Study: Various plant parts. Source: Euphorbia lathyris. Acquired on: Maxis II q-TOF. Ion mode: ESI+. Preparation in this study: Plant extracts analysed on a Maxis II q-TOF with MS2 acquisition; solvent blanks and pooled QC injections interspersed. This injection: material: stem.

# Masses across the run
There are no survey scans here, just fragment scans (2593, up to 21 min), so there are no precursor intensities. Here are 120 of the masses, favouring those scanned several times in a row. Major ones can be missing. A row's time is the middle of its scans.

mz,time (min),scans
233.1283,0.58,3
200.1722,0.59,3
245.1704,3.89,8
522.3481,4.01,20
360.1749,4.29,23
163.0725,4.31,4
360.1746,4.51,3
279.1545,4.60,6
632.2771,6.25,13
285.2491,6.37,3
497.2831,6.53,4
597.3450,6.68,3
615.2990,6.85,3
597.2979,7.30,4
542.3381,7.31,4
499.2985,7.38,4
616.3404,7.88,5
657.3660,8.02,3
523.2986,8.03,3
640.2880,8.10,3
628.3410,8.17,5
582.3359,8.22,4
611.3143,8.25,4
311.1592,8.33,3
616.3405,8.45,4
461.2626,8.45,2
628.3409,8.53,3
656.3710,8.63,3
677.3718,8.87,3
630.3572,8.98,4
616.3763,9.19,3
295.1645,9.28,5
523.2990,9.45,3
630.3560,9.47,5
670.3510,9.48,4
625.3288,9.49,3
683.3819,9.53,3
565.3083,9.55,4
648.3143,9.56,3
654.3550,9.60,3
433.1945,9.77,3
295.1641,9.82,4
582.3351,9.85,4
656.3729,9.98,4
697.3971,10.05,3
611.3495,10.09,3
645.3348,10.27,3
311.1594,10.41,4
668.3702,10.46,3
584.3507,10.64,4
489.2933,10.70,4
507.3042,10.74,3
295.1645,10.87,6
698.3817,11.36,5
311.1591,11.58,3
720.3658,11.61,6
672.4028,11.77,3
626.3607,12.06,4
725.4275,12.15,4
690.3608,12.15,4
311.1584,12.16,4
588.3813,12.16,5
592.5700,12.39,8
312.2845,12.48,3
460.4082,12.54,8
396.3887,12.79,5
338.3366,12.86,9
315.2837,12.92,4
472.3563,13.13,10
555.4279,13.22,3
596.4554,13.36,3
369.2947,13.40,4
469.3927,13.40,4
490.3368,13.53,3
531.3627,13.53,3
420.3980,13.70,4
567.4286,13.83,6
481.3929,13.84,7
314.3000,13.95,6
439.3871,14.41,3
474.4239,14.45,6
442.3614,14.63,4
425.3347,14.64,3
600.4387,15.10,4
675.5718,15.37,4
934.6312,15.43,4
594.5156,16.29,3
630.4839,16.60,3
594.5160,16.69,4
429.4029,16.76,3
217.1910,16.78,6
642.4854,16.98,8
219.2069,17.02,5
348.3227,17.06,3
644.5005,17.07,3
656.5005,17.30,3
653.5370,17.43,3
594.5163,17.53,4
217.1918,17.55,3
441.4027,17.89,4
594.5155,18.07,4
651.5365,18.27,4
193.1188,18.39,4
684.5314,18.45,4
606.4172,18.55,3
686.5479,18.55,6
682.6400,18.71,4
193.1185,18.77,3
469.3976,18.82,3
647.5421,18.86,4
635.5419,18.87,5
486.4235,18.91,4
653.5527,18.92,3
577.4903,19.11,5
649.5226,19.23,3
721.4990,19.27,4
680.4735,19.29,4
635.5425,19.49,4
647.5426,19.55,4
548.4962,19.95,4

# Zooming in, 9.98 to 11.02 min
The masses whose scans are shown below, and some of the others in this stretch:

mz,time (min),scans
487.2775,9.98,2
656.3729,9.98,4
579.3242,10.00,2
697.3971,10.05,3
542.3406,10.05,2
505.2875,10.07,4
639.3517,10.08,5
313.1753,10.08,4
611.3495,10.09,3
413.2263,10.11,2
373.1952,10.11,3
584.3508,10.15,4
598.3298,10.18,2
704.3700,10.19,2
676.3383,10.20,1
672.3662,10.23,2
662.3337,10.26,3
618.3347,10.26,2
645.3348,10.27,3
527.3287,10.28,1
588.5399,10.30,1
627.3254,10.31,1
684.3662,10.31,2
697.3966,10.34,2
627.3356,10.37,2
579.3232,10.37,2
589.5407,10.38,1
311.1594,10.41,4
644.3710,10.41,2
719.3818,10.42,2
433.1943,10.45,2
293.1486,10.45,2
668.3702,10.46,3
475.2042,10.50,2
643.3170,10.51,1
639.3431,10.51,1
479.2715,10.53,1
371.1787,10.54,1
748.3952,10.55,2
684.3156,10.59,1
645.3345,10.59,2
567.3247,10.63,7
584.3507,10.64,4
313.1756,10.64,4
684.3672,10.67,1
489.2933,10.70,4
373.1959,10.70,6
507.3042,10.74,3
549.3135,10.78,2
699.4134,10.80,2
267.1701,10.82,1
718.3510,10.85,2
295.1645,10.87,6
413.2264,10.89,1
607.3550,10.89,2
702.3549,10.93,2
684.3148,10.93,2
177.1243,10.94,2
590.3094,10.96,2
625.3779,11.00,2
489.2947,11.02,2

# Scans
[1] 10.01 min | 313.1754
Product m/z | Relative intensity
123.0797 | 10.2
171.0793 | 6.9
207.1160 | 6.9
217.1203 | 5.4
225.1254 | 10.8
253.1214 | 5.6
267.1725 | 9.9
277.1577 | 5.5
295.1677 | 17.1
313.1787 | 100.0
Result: Formula candidates: C15H25N2O5+, score 0.78. Top candidate: [M+H]+ of C15H24N2O5. Under C15H25N2O5+: fragments: 295.1677 C15H23N2O4+, 267.1725 C14H23N2O3+, 225.1254 C11H17N2O3+, 171.0793 C12H11O+, 123.0797 C8H11O+.

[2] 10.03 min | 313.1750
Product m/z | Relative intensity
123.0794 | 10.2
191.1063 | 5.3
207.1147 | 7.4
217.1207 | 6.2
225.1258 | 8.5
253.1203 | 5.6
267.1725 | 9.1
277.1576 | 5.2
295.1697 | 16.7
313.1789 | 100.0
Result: Not annotated.

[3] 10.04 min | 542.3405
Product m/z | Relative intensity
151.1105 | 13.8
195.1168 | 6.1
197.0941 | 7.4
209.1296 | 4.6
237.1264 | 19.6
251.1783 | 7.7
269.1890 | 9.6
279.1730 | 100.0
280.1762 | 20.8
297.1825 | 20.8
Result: C32H48NO6+; most likely C32H44O6 as [M+NH4]+. No structure assigned. Estimated probability 0.99.
Peaks:
  297.1825: C20H25O2+
  279.1730: C20H23O+
  269.1890: C19H25O+
  251.1783: C19H23+
  237.1264: C17H17O+
  209.1296: C16H17+
  197.0941: C14H13O+
  195.1168: C15H15+
  151.1105: C10H15O+

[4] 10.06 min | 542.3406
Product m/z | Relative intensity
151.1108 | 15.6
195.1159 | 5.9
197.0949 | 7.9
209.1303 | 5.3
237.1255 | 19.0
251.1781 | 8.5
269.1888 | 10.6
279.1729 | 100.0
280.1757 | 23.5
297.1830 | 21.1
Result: C32H48NO6+; most likely C32H44O6 as [M+NH4]+. No structure assigned. This scan alone may not settle the call. Estimated probability 0.91.
Peaks:
  297.1830: C20H25O2+
  279.1729: C20H23O+
  269.1888: C19H25O+
  251.1781: C19H23+
  237.1255: C17H17O+
  209.1303: C16H17+
  197.0949: C14H13O+
  195.1159: C15H15+
  151.1108: C10H15O+

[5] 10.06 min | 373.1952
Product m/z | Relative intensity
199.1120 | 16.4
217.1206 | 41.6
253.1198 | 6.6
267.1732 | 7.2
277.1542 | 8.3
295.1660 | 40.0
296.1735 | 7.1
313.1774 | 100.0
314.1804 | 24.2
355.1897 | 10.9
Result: Formula candidates: C17H29N2O7+, score 0.17.

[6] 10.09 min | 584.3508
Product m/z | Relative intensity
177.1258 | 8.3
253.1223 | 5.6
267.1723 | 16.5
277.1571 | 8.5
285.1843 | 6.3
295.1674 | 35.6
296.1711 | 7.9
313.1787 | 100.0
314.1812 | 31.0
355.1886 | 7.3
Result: Ion formula probably C32H51NNaO7+. Another ion of the same compound would help confirm this. Estimated probability 0.80.

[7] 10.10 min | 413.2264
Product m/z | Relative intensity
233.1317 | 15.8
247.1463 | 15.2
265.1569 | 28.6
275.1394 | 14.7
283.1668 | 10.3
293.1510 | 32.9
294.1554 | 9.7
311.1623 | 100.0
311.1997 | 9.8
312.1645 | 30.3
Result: Unassigned.

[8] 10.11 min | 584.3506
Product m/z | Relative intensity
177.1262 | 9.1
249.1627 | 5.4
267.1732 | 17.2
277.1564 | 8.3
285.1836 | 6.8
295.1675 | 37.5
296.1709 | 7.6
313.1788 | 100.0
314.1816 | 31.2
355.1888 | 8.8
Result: Ion formula probably C32H51NNaO7+. Another ion of the same compound would help confirm this. Estimated probability 0.85.

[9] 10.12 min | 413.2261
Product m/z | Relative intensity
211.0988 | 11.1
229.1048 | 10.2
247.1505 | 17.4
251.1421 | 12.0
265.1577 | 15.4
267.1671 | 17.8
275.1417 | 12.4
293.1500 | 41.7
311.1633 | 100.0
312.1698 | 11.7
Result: Losses from the precursor: C6H10O4 to 267.1671.

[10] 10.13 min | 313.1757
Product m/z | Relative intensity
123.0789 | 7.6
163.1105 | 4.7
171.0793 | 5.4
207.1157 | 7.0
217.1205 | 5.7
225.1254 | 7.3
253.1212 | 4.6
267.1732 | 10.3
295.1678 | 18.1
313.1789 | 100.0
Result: Ion formula probably C20H25O3+. This scan alone may not settle the call. Estimated probability 0.86.
Peaks:
  313.1789: C20H25O3+ (precursor)
  295.1678: C20H23O2+ (H2O lost)
  267.1732: C19H23O+ (CH2O2 lost)
  253.1212: C17H17O2+ (C3H8O lost)
  225.1254: C16H17O+ (C4H8O2 lost)
  217.1205: C14H17O2+ (C6H8O lost)
  207.1157: C16H15+ (C4H10O3 lost)
  171.0793: C12H11O+ (C8H14O2 lost)
  163.1105: C11H15O+ (C9H10O2 lost)
  123.0789: C8H11O+ (C12H14O2 lost)

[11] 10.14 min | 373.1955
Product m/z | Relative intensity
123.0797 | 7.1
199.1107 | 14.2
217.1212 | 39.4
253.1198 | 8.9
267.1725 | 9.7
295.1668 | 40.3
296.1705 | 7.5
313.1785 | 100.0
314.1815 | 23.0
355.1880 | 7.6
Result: Ion formula probably C22H29O5+. Estimated probability 0.55.
Peaks:
  355.1880: C22H27O4+ (H2O lost)
  313.1785: C20H25O3+ (C2H4O2 lost)
  295.1668: C20H23O2+ (C2H6O3 lost)
  267.1725: C19H23O+ (C3H6O4 lost)
  253.1198: C17H17O2+ (C5H12O3 lost)
  217.1212: C14H17O2+ (C8H12O3 lost)
  199.1107: C14H15O+ (C8H14O4 lost)
  123.0797: C8H11O+

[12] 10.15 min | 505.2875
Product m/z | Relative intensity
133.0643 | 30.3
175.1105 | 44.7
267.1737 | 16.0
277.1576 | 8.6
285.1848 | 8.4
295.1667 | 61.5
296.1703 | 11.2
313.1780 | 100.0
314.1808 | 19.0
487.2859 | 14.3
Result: Formula candidates: C27H41N2O7+, score 0.25.

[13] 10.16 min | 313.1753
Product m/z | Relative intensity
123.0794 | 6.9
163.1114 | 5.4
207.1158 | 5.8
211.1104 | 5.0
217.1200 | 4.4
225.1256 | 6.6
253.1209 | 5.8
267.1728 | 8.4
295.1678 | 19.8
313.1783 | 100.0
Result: Formula candidates: C13H30O6P+, score 0.30.

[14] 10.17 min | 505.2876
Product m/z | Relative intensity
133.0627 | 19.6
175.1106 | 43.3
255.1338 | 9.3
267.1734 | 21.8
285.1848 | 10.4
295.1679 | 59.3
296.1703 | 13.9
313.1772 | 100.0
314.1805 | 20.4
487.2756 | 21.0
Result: Losses from the precursor: H2O to 487.2756. Formula candidates: C25H42N2NaO7+, score 0.45; C22H41N4O9+, score 0.26; C27H41N2O7+, score 0.16.

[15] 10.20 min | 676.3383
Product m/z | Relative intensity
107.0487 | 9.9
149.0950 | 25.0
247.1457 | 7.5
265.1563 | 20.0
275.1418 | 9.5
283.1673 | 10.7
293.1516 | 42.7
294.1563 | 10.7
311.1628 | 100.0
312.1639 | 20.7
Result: Formula candidates: C28H54NO17+, score 0.38.

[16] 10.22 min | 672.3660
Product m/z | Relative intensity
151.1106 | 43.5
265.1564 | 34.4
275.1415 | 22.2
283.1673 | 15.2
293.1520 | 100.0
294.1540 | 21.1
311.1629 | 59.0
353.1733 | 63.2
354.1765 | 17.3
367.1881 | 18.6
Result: C37H54NO10+; most likely C37H50O10 as [M+NH4]+. No structure assigned. Estimated probability 0.99.
Peaks:
  367.1881: C23H27O4+
  353.1733: C22H25O4+
  311.1629: C20H23O3+
  293.1520: C20H21O2+
  283.1673: C19H23O2+
  275.1415: C20H19O+
  265.1564: C19H21O+
  151.1106: C10H15O+

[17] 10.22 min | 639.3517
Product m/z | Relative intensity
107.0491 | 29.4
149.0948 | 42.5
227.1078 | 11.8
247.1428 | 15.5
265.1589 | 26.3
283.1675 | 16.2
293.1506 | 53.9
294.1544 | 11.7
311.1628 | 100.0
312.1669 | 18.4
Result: Unassigned.

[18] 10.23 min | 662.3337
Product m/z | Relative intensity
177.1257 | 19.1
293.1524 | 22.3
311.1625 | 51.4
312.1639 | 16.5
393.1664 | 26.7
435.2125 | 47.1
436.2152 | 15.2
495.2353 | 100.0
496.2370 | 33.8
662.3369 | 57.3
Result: Formula candidates: C38H48NO9+, score 0.12.

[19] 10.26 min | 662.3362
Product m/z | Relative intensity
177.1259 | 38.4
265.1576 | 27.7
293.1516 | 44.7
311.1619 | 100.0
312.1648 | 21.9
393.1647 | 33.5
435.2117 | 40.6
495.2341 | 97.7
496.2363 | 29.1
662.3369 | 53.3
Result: C38H48NO9+; most likely C38H44O9 as [M+NH4]+. No structure assigned. This scan alone may not settle the call. Estimated probability 0.88.
Peaks:
  662.3369: C38H48NO9+ (precursor)
  495.2341: C29H35O7+ (C9H13NO2 lost)
  435.2117: C27H31O5+
  393.1647: C24H25O5+
  311.1619: C20H23O3+
  293.1516: C20H21O2+
  265.1576: C19H21O+
  177.1259: C12H17O+

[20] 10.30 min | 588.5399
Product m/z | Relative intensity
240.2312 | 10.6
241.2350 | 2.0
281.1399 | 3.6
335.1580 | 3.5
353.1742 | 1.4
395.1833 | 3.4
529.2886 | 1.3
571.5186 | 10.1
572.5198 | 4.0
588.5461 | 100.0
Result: No confident match or formula.

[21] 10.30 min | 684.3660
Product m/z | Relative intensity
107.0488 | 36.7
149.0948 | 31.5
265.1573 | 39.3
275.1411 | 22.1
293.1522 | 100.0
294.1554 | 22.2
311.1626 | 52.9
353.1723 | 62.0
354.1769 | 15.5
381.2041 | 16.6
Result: C38H54NO10+; most likely C38H50O10 as [M+NH4]+. No structure assigned. Estimated probability 0.98. Class: Prenol lipids.
Peaks:
  381.2041: C24H29O4+
  353.1723: C22H25O4+
  311.1626: C20H23O3+
  293.1522: C20H21O2+
  275.1411: C20H19O+
  265.1573: C19H21O+
  149.0948: C10H13O+
  107.0488: C7H7O+

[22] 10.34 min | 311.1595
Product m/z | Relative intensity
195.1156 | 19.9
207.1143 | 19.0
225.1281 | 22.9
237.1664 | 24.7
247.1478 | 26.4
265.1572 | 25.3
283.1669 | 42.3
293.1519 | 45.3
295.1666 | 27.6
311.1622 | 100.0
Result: Formula candidates: C13H28O6P+, score 0.59. Top candidate: [M+H]+ of C13H27O6P. Under C13H28O6P+: assigned product ions: 293.1519 C13H26O5P+, 283.1669 C12H28O5P+, 265.1572 C12H26O4P+, 247.1478 C12H24O3P+, 207.1143 C9H20O3P+, 195.1156 C8H20O3P+.

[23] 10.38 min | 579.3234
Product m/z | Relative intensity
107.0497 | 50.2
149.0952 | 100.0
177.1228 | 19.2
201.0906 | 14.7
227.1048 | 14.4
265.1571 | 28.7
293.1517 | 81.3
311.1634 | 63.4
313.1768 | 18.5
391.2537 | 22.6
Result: Not annotated.

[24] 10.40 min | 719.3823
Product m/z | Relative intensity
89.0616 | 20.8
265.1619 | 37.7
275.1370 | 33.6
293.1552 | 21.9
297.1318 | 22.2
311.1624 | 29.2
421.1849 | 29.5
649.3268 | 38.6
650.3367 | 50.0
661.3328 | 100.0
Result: No annotation.

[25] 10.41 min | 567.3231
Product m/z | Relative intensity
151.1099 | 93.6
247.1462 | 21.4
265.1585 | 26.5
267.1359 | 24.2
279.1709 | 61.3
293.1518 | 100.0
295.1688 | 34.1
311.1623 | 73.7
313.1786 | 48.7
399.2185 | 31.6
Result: Ion formula probably C32H48NaO7+. Another ion of the same compound would help confirm this. Estimated probability 0.62.
Peaks:
  399.2185: C24H31O5+ (C8H17NaO2 lost)

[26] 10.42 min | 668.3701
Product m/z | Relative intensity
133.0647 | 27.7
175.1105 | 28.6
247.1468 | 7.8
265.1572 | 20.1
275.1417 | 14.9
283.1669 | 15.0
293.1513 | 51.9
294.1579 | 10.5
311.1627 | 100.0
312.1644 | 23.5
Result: C38H54NO9+; most likely C38H50O9 as [M+NH4]+. No structure assigned. Estimated probability 0.94. Class: Prenol lipids.
Peaks:
  311.1627: C20H23O3+
  293.1513: C20H21O2+
  283.1669: C19H23O2+
  275.1417: C20H19O+
  265.1572: C19H21O+
  247.1468: C19H19+
  175.1105: C12H15O+
  133.0647: C9H9O+

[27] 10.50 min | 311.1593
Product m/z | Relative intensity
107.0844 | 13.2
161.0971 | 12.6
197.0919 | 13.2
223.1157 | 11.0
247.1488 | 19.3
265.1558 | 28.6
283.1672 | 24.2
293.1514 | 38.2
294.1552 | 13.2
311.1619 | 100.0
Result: Losses from the precursor: CH2O2 to 265.1558. Formula candidates: C15H23N2O5+, score 0.71; C13H28O6P+, score 0.22. Top candidate: [M+H]+ of C15H22N2O5. Under C15H23N2O5+: assigned product ions: 293.1514 C15H21N2O4+, 283.1672 C14H23N2O4+, 265.1558 C14H21N2O3+, 197.0919 C9H13N2O3+, 161.0971 C11H13O+, 107.0844 C8H11+.

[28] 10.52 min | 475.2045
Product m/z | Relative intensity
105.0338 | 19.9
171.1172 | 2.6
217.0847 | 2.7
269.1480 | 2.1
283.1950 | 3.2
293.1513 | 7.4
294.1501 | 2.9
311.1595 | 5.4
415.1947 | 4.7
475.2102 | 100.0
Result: No annotation.

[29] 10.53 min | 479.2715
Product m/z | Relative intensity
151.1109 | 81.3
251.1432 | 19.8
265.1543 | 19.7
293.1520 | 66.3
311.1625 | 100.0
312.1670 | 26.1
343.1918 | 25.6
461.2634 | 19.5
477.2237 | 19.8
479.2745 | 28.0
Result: Losses from the precursor: H2O to 461.2634. Formula candidates: C25H39N2O7+, score 0.11.

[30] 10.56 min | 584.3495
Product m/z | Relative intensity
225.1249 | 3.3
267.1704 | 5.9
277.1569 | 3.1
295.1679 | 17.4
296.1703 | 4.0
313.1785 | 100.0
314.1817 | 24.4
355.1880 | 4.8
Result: The ion is C32H51NNaO7+. Another ion of the same compound would help confirm this. Estimated probability 0.92.
Peaks:
  267.1704: C17H24NaO+

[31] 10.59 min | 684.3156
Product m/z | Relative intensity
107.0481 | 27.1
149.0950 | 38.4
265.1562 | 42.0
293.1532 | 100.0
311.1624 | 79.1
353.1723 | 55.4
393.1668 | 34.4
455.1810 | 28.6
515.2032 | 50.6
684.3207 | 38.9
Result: Ion formula probably C38H47NNaO9+. Another ion of the same compound would help confirm this. Estimated probability 0.58.

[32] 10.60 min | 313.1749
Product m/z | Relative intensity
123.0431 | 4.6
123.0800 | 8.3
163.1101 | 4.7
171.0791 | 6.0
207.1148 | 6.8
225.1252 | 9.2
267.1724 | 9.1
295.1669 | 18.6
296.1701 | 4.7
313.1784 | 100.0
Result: Formula candidates: C15H25N2O5+, score 0.85. Top candidate: [M+H]+ of C15H24N2O5. Under C15H25N2O5+: fragment formulas: 295.1669 C15H23N2O4+, 267.1724 C14H23N2O3+, 225.1252 C11H17N2O3+, 207.1148 C11H15N2O2+, 171.0791 C12H11O+, 163.1101 C11H15O+, 123.0800 C8H11O+, 123.0431 C7H7O2+.

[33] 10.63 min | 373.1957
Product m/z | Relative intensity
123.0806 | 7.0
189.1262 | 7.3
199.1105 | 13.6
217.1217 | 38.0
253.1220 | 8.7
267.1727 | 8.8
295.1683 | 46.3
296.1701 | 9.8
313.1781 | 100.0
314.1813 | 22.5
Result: Ion formula probably C22H29O5+. Estimated probability 0.55.
Peaks:
  313.1781: C20H25O3+ (C2H4O2 lost)
  295.1683: C20H23O2+ (C2H6O3 lost)
  267.1727: C19H23O+ (C3H6O4 lost)
  253.1220: C17H17O2+ (C5H12O3 lost)
  217.1217: C14H17O2+ (C8H12O3 lost)
  199.1105: C14H15O+ (C8H14O4 lost)
  189.1262: C13H17O+ (C9H12O4 lost)
  123.0806: C8H11O+

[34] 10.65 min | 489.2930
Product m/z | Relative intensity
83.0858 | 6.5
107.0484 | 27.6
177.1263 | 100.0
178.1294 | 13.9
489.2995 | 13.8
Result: Ion formula probably C30H42NaO4+. Another ion of the same compound would help confirm this. Estimated probability 0.52.
Peaks:
  489.2995: C30H42NaO4+ (precursor)
  107.0484: C7H7O+
  83.0858: C6H11+

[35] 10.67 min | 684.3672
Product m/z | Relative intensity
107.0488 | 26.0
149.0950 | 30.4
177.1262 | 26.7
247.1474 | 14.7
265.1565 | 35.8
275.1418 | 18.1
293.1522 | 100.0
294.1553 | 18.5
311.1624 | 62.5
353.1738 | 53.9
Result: C38H54NO10+; most likely C38H50O10 as [M+NH4]+. No structure assigned. Estimated probability 0.98. Class: Prenol lipids.
Peaks:
  353.1738: C22H25O4+
  311.1624: C20H23O3+
  293.1522: C20H21O2+
  275.1418: C20H19O+
  265.1565: C19H21O+
  247.1474: C19H19+
  177.1262: C12H17O+
  149.0950: C10H13O+
  107.0488: C7H7O+

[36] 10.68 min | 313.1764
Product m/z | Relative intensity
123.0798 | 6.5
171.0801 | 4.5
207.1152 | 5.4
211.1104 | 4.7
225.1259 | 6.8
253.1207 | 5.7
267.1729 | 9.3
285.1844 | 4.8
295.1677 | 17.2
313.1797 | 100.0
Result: Ion formula probably C20H25O3+. This scan alone may not settle the call. Estimated probability 0.84.
Peaks:
  313.1797: C20H25O3+ (precursor)
  295.1677: C20H23O2+ (H2O lost)
  285.1844: C19H25O2+ (CO lost)
  267.1729: C19H23O+ (CH2O2 lost)
  253.1207: C17H17O2+ (C3H8O lost)
  225.1259: C16H17O+ (C4H8O2 lost)
  211.1104: C15H15O+ (C5H10O2 lost)
  207.1152: C16H15+ (C4H10O3 lost)
  171.0801: C12H11O+ (C8H14O2 lost)
  123.0798: C8H11O+ (C12H14O2 lost)

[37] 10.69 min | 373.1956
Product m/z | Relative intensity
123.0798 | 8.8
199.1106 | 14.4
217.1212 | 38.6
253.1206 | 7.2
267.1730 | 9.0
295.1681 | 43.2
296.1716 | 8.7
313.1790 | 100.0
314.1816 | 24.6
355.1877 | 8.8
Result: Ion formula probably C22H29O5+. Estimated probability 0.55.
Peaks:
  355.1877: C22H27O4+ (H2O lost)
  313.1790: C20H25O3+ (C2H4O2 lost)
  295.1681: C20H23O2+ (C2H6O3 lost)
  267.1730: C19H23O+ (C3H6O4 lost)
  253.1206: C17H17O2+ (C5H12O3 lost)
  217.1212: C14H17O2+ (C8H12O3 lost)
  199.1106: C14H15O+ (C8H14O4 lost)
  123.0798: C8H11O+

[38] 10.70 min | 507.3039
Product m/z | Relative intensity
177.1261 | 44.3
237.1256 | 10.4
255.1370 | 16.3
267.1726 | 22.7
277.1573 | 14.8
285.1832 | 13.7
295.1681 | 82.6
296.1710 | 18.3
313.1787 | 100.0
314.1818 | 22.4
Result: The ion is C32H43O5+. Estimated probability 0.91.
Peaks:
  313.1787: C20H25O3+ (C12H18O2 lost)
  295.1681: C20H23O2+
  285.1832: C19H25O2+
  277.1573: C20H21O+
  267.1726: C19H23O+
  255.1370: C17H19O2+
  237.1256: C17H17O+
  177.1261: C12H17O+

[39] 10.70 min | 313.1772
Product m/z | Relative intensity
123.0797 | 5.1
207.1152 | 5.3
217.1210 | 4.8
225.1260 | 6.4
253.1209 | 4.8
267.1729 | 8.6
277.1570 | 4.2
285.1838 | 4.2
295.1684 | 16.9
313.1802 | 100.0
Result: Ion formula probably C20H25O3+. This scan alone may not settle the call. Estimated probability 0.87.
Peaks:
  313.1802: C20H25O3+ (precursor)
  295.1684: C20H23O2+ (H2O lost)
  285.1838: C19H25O2+ (CO lost)
  277.1570: C20H21O+ (2 H2O lost)
  267.1729: C19H23O+ (CH2O2 lost)
  253.1209: C17H17O2+ (C3H8O lost)
  225.1260: C16H17O+ (C4H8O2 lost)
  217.1210: C14H17O2+ (C6H8O lost)
  207.1152: C16H15+ (C4H10O3 lost)
  123.0797: C8H11O+ (C12H14O2 lost)

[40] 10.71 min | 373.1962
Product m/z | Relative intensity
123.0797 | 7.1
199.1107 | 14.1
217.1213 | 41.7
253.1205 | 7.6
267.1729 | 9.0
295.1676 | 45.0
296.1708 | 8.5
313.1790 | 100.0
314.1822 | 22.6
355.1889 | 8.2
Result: Ion formula probably C22H29O5+. Estimated probability 0.55.
Peaks:
  355.1889: C22H27O4+ (H2O lost)
  313.1790: C20H25O3+ (C2H4O2 lost)
  295.1676: C20H23O2+ (C2H6O3 lost)
  267.1729: C19H23O+ (C3H6O4 lost)
  253.1205: C17H17O2+ (C5H12O3 lost)
  217.1213: C14H17O2+ (C8H12O3 lost)
  199.1107: C14H15O+ (C8H14O4 lost)
  123.0797: C8H11O+

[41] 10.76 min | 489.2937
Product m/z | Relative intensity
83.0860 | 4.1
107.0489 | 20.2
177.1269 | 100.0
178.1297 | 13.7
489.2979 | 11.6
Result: Ion formula probably C32H41O4+. Another ion of the same compound would help confirm this. Estimated probability 0.64.
Peaks:
  489.2979: C32H41O4+ (precursor)
  177.1269: C12H17O+
  107.0489: C7H7O+
  83.0860: C6H11+

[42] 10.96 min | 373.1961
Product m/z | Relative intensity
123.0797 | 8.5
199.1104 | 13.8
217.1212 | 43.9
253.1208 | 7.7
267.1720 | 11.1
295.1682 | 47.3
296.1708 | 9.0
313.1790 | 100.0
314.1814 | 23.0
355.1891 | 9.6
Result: Ion formula probably C22H29O5+. Estimated probability 0.55.
Peaks:
  355.1891: C22H27O4+ (H2O lost)
  313.1790: C20H25O3+ (C2H4O2 lost)
  295.1682: C20H23O2+ (C2H6O3 lost)
  267.1720: C19H23O+ (C3H6O4 lost)
  253.1208: C17H17O2+ (C5H12O3 lost)
  217.1212: C14H17O2+ (C8H12O3 lost)
  199.1104: C14H15O+ (C8H14O4 lost)
  123.0797: C8H11O+

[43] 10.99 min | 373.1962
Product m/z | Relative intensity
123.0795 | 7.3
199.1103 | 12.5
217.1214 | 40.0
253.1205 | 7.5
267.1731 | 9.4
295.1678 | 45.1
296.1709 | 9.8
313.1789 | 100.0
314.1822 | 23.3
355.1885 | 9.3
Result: Ion formula probably C22H29O5+. Estimated probability 0.55.
Peaks:
  355.1885: C22H27O4+ (H2O lost)
  313.1789: C20H25O3+ (C2H4O2 lost)
  295.1678: C20H23O2+ (C2H6O3 lost)
  267.1731: C19H23O+ (C3H6O4 lost)
  253.1205: C17H17O2+ (C5H12O3 lost)
  217.1214: C14H17O2+ (C8H12O3 lost)
  199.1103: C14H15O+ (C8H14O4 lost)
  123.0795: C8H11O+

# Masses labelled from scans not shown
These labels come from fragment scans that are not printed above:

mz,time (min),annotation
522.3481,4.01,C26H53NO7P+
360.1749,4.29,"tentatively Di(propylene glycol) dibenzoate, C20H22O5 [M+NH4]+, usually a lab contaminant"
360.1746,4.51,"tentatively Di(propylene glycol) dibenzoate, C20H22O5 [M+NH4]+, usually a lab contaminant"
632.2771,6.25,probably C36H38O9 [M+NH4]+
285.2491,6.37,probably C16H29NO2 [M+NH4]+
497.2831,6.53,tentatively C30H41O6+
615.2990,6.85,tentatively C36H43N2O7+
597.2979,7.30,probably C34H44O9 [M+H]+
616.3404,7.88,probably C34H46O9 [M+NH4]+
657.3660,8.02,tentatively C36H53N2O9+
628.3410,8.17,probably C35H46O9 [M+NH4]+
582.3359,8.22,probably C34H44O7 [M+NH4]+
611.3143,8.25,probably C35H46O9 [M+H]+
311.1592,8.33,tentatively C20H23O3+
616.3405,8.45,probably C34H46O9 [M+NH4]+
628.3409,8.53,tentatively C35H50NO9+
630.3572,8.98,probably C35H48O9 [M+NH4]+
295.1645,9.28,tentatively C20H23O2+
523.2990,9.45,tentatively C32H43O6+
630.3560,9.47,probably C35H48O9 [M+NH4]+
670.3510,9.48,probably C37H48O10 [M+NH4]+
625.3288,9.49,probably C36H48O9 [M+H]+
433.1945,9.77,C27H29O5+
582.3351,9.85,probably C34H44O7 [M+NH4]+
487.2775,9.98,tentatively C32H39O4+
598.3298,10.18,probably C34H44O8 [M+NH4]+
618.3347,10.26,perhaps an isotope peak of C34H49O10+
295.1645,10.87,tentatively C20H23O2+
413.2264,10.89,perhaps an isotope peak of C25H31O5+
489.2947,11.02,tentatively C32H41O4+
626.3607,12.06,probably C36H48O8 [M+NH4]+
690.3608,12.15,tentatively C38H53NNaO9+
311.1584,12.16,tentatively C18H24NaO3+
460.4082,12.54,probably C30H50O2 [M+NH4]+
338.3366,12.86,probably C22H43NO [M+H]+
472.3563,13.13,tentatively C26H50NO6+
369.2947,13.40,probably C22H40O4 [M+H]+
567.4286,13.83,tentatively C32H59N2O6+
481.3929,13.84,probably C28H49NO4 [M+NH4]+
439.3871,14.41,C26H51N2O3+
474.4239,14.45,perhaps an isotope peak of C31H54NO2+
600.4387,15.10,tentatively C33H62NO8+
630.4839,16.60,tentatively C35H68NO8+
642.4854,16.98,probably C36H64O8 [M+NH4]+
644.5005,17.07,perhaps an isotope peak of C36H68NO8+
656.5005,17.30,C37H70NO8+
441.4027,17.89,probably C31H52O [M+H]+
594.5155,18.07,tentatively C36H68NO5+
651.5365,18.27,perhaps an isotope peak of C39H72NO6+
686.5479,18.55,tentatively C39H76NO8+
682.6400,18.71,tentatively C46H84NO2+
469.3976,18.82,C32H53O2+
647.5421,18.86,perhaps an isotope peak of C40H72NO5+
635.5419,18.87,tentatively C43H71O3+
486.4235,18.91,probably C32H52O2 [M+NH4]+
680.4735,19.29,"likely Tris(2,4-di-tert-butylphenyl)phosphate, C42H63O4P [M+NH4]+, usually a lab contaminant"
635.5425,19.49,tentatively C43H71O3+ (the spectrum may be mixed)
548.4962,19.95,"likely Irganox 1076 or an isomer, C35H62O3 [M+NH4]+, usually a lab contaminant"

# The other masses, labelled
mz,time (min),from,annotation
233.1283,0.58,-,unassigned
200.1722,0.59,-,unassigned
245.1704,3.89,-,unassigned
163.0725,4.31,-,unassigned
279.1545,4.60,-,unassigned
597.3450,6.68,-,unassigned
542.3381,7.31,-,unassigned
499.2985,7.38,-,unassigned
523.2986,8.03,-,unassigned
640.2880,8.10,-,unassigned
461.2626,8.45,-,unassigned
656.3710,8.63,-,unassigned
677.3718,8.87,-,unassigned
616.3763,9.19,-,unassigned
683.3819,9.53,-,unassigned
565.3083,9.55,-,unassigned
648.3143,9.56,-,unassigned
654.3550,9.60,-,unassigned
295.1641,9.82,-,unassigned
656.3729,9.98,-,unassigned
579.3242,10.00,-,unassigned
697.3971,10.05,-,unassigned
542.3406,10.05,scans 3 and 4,probably C32H44O6 [M+NH4]+
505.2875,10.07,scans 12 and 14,unassigned
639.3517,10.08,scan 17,unassigned
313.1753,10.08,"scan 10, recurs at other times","tentatively C20H25O3+ (perhaps background, or a peak's tail)"
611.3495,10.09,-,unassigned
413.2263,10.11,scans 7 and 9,unassigned
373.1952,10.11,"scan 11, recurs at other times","tentatively C22H29O5+ (perhaps background, or a peak's tail)"
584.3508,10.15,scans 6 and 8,tentatively C32H51NNaO7+
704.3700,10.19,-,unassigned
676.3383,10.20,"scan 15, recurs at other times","unassigned (perhaps background, or a peak's tail)"
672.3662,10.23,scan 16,probably C37H50O10 [M+NH4]+
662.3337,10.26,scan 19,probably C38H44O9 [M+NH4]+
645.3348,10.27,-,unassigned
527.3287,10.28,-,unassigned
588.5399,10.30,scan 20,unassigned
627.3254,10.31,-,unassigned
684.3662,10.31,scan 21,probably C38H50O10 [M+NH4]+
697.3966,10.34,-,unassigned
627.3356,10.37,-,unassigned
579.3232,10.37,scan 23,unassigned
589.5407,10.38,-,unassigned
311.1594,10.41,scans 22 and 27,unassigned
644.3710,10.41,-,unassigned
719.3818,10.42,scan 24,unassigned
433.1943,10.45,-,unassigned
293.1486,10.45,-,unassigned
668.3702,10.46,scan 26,probably C38H50O9 [M+NH4]+
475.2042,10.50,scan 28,unassigned
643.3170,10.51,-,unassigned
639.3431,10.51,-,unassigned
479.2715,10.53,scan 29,unassigned
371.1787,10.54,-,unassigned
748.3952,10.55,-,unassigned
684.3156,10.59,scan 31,tentatively C38H47NNaO9+
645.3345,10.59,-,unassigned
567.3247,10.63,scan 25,tentatively C32H48NaO7+
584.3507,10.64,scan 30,probably C32H51NNaO7+
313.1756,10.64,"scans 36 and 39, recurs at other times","tentatively C20H25O3+ (perhaps background, or a peak's tail)"
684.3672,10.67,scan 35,probably C38H50O10 [M+NH4]+
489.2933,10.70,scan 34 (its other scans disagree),tentatively C30H42NaO4+
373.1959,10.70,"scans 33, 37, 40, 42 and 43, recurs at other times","tentatively C22H29O5+ (perhaps background, or a peak's tail)"
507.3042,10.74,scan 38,C32H43O5+
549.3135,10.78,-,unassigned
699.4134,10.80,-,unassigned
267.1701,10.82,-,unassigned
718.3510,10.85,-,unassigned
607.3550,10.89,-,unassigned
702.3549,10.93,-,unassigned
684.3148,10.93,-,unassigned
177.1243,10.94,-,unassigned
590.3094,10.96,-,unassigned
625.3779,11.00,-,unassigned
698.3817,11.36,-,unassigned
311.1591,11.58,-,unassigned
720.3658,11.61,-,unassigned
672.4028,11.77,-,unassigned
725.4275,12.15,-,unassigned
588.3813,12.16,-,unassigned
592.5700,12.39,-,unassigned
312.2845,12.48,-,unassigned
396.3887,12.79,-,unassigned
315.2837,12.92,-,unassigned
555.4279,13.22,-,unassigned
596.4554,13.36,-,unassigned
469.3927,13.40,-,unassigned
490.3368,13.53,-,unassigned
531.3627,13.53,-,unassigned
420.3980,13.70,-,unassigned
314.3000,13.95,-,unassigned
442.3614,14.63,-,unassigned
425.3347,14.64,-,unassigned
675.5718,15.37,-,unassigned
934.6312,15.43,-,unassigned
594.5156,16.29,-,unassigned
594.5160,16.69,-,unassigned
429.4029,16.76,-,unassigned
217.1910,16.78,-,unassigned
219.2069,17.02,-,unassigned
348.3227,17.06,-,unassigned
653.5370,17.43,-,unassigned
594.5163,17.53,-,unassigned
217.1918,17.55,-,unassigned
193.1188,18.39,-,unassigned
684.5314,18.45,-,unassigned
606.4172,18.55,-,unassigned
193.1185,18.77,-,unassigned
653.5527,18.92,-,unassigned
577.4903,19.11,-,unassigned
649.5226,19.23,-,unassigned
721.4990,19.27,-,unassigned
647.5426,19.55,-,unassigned